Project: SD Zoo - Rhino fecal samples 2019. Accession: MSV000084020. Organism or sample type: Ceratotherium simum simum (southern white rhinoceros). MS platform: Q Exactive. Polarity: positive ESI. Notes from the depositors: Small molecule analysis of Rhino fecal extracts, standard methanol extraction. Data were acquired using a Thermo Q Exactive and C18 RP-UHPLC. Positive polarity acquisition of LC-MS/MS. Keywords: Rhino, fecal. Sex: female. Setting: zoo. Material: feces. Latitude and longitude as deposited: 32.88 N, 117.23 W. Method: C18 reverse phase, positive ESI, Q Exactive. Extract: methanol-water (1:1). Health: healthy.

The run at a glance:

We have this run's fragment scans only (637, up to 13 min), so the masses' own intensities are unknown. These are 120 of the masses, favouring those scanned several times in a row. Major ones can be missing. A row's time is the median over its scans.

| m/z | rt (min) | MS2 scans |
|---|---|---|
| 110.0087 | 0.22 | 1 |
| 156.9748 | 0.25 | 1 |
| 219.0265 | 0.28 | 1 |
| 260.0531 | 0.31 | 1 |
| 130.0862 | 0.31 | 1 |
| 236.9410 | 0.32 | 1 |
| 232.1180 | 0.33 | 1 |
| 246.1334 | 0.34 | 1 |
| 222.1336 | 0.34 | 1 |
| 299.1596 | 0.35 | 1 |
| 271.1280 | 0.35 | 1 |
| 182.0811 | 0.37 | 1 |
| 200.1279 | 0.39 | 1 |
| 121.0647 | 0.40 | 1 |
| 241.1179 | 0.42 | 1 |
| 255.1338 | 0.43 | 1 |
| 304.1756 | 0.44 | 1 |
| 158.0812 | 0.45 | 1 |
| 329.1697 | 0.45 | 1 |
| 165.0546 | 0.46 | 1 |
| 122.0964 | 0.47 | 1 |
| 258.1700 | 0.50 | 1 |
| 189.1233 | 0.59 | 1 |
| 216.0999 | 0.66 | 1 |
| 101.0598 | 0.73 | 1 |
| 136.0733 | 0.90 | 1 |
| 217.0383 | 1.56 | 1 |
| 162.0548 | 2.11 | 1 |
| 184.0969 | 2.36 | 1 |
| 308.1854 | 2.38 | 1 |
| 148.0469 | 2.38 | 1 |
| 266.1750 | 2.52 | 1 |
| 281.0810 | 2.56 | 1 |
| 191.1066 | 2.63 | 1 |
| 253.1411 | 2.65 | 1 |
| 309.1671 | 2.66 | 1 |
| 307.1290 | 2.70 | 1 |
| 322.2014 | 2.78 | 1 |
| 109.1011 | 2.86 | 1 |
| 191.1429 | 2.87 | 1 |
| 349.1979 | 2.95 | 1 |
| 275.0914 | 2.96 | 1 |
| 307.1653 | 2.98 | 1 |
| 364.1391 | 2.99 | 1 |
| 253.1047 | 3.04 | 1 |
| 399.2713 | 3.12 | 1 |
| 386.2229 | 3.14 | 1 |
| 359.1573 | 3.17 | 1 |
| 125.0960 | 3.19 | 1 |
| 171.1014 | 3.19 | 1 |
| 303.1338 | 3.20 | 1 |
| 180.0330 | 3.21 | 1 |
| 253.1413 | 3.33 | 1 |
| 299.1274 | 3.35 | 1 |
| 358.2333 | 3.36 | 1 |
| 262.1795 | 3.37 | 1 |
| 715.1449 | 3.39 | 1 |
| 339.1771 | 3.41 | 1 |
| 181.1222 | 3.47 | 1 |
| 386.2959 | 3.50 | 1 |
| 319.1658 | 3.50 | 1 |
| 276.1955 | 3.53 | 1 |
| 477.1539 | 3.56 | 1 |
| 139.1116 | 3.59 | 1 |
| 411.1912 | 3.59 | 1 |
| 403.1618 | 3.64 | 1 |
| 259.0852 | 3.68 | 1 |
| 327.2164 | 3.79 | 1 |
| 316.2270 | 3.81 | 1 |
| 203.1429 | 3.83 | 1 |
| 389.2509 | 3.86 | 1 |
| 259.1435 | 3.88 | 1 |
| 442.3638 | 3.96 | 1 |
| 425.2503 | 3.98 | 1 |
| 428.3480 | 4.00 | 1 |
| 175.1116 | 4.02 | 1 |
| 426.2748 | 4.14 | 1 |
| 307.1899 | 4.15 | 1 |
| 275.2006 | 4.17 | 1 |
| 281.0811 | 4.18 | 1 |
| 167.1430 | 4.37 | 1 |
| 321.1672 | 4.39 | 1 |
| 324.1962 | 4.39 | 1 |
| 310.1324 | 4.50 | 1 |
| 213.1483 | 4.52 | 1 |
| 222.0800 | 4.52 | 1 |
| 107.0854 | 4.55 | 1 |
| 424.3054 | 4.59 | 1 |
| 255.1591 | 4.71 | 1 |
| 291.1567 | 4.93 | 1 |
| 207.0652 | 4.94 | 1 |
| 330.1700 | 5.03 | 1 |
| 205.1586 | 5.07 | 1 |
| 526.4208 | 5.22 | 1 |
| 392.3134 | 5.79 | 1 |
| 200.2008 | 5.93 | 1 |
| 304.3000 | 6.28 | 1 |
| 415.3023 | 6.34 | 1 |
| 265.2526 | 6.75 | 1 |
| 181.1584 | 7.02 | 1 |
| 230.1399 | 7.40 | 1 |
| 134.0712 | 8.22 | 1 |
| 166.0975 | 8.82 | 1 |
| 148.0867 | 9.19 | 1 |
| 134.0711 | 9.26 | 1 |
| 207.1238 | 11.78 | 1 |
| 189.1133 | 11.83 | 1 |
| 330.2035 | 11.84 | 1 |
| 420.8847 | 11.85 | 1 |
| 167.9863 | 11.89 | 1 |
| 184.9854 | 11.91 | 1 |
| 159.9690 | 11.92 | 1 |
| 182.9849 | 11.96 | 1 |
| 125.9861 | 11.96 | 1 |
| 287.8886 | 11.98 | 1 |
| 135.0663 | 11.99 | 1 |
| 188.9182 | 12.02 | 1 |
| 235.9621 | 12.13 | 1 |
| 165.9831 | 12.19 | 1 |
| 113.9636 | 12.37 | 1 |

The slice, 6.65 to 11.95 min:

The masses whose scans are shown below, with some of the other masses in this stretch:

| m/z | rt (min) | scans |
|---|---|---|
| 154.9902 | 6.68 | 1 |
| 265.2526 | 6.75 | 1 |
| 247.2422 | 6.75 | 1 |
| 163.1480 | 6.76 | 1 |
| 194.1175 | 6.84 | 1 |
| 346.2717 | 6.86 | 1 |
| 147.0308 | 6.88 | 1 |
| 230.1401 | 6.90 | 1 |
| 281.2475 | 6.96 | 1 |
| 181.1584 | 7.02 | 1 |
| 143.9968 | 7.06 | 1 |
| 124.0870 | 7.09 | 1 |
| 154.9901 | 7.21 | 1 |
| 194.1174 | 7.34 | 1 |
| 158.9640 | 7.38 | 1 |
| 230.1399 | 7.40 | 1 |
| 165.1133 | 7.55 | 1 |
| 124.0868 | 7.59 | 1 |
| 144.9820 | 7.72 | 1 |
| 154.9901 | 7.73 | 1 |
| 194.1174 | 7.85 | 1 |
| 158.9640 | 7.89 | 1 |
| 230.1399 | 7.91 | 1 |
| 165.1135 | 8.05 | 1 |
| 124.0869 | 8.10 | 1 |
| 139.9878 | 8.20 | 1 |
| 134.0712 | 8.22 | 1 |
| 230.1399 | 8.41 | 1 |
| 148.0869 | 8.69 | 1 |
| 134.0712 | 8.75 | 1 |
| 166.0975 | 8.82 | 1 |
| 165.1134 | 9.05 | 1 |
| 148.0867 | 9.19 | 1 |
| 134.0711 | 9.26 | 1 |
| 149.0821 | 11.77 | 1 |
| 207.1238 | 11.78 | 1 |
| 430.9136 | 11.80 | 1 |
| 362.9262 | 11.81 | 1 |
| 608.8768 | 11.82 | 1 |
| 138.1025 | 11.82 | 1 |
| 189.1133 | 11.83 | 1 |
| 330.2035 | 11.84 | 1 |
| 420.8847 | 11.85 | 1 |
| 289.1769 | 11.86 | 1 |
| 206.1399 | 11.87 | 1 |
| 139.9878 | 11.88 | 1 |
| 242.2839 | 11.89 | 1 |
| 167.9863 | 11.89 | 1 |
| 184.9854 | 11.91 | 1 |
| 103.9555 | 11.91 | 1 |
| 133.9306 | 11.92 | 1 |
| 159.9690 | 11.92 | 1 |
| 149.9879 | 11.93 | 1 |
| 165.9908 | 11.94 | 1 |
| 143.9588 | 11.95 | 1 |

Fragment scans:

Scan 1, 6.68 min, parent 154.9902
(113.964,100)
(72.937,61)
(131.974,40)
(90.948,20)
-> Reads as inorganic or metal-containing ion.

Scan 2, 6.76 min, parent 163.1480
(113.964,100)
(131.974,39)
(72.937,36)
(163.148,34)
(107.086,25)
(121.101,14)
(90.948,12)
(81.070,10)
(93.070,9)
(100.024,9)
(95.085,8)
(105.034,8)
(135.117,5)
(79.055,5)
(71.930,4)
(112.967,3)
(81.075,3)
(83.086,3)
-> Ion formula C12H19+; adduct and structure open. This scan alone may not settle the call. Much of the strong signal is not assigned to this ion.

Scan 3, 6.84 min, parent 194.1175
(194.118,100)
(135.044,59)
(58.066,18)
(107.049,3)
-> Tentatively (4-carboxyphenyl)methyl-trimethylazanium, C[N+](C)(C)Cc1ccc(C(=O)O)cc1 (C11H16NO2, [M]+).
Ranked candidates for C11H16NO2 [M]+: (4-carboxyphenyl)methyl-trimethylazanium, C[N+](C)(C)Cc1ccc(C(=O)O)cc1, p=58%; (3-carboxyphenyl)methyl-trimethylazanium, C[N+](C)(C)Cc1cccc(C(=O)O)c1, p=6%; other, p=36%
Peak assignments: 194.118 = C11H16NO2+ precursor; 135.044 = C8H7O2+ loss of C3H9N; 107.049 = C7H7O+ loss of C4H9NO; 58.066 = C3H8N+

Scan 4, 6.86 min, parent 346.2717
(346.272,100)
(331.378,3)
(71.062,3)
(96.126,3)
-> Ion formula C20H37NNaO2+; adduct and structure open. Another ion of the same compound would help confirm this.

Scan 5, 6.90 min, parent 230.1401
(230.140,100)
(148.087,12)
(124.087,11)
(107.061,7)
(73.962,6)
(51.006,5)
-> Best ion formula, uncertain: C12H16N5+.
Peak assignments: 230.140 = C12H16N5+ precursor; 148.087 = C8H10N3+ loss of C4H6N2; 124.087 = C6H10N3+; 107.061 = C6H7N2+

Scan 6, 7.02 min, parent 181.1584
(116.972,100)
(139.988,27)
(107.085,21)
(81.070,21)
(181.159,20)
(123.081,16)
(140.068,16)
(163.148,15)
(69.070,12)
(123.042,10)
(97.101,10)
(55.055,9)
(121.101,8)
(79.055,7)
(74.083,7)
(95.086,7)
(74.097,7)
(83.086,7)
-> Ion formula C12H21O+; adduct and structure open. Much of the strong signal is not assigned to this ion.

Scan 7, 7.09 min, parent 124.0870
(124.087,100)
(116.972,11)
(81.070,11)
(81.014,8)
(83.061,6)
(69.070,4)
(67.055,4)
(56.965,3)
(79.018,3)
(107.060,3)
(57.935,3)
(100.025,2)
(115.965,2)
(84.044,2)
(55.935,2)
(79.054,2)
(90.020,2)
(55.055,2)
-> Ion formula C6H10N3+; adduct and structure open.

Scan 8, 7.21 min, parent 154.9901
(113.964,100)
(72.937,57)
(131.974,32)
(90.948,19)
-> Reads as inorganic or metal-containing ion.

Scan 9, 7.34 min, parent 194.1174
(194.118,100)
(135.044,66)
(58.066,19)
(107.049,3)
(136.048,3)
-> Tentatively (4-carboxyphenyl)methyl-trimethylazanium, C[N+](C)(C)Cc1ccc(C(=O)O)cc1 (C11H16NO2, [M]+).
Ranked candidates for C11H16NO2 [M]+: (4-carboxyphenyl)methyl-trimethylazanium, C[N+](C)(C)Cc1ccc(C(=O)O)cc1, p=58%; (3-carboxyphenyl)methyl-trimethylazanium, C[N+](C)(C)Cc1cccc(C(=O)O)c1, p=6%; other, p=36%
Peak assignments: 194.118 = C11H16NO2+ precursor; 135.044 = C8H7O2+ loss of C3H9N; 107.049 = C7H7O+ loss of C4H9NO; 58.066 = C3H8N+

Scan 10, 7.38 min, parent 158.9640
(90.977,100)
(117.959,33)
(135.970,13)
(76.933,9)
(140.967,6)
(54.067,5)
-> Reads as salt cluster ion.

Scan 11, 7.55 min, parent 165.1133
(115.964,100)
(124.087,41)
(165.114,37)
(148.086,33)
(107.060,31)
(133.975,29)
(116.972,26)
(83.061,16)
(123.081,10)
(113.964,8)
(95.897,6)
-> Best ion formula, uncertain: C8H13N4+.

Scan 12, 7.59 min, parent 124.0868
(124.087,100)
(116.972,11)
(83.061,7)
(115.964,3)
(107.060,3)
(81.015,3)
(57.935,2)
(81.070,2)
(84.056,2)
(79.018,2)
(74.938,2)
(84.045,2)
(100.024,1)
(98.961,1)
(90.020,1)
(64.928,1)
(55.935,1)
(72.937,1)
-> Ion formula C6H10N3+; adduct and structure open.

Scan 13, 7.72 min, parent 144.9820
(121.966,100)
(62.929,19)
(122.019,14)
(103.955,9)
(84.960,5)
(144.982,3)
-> Reads as inorganic or metal-containing ion.

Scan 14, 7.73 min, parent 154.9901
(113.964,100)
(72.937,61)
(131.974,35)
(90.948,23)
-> Reads as inorganic or metal-containing ion.

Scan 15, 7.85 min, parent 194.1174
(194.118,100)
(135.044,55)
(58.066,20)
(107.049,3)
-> Tentatively (4-carboxyphenyl)methyl-trimethylazanium, C[N+](C)(C)Cc1ccc(C(=O)O)cc1 (C11H16NO2, [M]+).
Ranked candidates for C11H16NO2 [M]+: (4-carboxyphenyl)methyl-trimethylazanium, C[N+](C)(C)Cc1ccc(C(=O)O)cc1, p=58%; (3-carboxyphenyl)methyl-trimethylazanium, C[N+](C)(C)Cc1cccc(C(=O)O)c1, p=6%; other, p=36%
Peak assignments: 194.118 = C11H16NO2+ precursor; 135.044 = C8H7O2+ loss of C3H9N; 107.049 = C7H7O+ loss of C4H9NO; 58.066 = C3H8N+

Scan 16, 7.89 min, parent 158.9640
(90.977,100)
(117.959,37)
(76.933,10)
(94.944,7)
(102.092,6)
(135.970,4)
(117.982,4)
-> Reads as salt cluster ion.

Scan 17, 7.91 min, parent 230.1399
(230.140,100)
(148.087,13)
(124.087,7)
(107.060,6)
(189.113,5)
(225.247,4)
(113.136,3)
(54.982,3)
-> Ion formula C12H16N5+; adduct and structure open. This scan alone may not settle the call.
Peak assignments: 230.140 = C12H16N5+ precursor; 189.113 = C10H13N4+ loss of C2H3N; 148.087 = C8H10N3+ loss of C4H6N2; 124.087 = C6H10N3+; 107.060 = C6H7N2+

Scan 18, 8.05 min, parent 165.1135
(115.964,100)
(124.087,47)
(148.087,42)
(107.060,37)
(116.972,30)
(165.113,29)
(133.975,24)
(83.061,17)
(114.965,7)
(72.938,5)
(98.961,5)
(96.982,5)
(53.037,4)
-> Best ion formula, uncertain: C8H13N4+.

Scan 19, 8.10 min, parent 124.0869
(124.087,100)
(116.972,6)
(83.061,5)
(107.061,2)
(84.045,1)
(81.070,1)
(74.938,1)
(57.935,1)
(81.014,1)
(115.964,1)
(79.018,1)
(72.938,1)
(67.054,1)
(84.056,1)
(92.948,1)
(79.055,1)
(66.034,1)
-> Ion formula C6H10N3+; adduct and structure open.

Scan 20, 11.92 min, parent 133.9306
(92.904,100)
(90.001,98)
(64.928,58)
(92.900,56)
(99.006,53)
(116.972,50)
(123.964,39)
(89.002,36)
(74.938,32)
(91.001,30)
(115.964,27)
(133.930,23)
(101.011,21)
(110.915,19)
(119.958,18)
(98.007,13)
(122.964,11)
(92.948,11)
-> Reads as inorganic or metal-containing ion.

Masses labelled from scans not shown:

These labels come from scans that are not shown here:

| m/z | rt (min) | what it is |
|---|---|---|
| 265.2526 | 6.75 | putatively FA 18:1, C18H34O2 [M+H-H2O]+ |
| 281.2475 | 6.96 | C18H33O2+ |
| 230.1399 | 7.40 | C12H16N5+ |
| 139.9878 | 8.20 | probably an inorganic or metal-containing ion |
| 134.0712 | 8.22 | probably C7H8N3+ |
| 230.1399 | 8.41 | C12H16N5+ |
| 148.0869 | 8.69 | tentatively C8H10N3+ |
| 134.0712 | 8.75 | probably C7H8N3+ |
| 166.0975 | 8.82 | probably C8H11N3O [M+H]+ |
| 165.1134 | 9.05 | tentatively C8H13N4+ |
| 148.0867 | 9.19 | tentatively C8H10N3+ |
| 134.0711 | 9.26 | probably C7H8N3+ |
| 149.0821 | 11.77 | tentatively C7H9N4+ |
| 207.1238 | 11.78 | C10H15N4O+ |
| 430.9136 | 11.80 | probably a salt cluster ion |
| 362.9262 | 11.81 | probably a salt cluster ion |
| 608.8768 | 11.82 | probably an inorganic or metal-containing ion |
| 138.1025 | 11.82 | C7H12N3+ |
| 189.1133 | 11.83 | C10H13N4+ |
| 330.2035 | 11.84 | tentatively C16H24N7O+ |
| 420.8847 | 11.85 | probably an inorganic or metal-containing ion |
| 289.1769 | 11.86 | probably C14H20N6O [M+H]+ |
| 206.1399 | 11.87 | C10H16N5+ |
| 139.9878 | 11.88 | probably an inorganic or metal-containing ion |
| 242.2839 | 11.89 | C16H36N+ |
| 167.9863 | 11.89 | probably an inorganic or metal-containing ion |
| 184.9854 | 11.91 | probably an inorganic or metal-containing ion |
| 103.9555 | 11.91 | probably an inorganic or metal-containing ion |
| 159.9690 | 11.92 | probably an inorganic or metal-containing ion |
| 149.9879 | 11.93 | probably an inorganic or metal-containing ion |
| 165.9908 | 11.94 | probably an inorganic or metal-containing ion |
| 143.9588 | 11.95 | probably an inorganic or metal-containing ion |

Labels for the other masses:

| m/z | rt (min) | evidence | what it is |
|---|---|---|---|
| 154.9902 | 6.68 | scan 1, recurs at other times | probably an inorganic or metal-containing ion (perhaps background, or a peak's tail) |
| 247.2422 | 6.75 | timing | probably [M+H-2H2O]+ of the molecule that gives 265.2526 (putatively FA 18:1) |
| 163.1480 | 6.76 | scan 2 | probably C12H19+ (the spectrum may be mixed) |
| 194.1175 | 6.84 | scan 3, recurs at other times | tentatively (4-carboxyphenyl)methyl-trimethylazanium, C11H16NO2 [M]+, usually a lab contaminant (perhaps background, or a peak's tail) |
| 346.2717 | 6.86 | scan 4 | probably C20H37NNaO2+ |
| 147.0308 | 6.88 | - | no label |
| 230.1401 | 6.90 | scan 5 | tentatively C12H16N5+ |
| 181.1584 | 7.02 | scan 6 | probably C12H21O+ (the spectrum may be mixed) |
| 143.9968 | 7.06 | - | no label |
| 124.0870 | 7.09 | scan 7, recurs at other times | probably C6H10N3+ (perhaps background, or a peak's tail) |
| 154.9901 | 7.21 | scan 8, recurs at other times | probably an inorganic or metal-containing ion (perhaps background, or a peak's tail) |
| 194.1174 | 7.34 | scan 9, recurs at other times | tentatively (4-carboxyphenyl)methyl-trimethylazanium, C11H16NO2 [M]+, usually a lab contaminant (perhaps background, or a peak's tail) |
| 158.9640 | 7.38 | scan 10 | probably a salt cluster ion |
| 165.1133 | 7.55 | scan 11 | tentatively C8H13N4+ |
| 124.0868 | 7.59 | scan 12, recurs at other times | probably C6H10N3+ (perhaps background, or a peak's tail) |
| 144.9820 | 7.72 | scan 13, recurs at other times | probably an inorganic or metal-containing ion (perhaps background, or a peak's tail) |
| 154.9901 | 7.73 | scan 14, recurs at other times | probably an inorganic or metal-containing ion (perhaps background, or a peak's tail) |
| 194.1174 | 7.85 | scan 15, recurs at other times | tentatively (4-carboxyphenyl)methyl-trimethylazanium, C11H16NO2 [M]+, usually a lab contaminant (perhaps background, or a peak's tail) |
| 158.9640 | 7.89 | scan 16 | probably a salt cluster ion |
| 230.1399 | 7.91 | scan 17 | probably C12H16N5+ |
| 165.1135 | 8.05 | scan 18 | tentatively C8H13N4+ |
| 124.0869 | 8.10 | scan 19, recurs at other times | probably C6H10N3+ (perhaps background, or a peak's tail) |
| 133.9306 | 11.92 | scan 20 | probably an inorganic or metal-containing ion |

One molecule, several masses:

- At 6.75 min, 2 masses probably come from one molecule, putatively FA 18:1 (C18H34O2): 265.2526 [M+H-H2O]+ and 247.2422 [M+H-2H2O]+.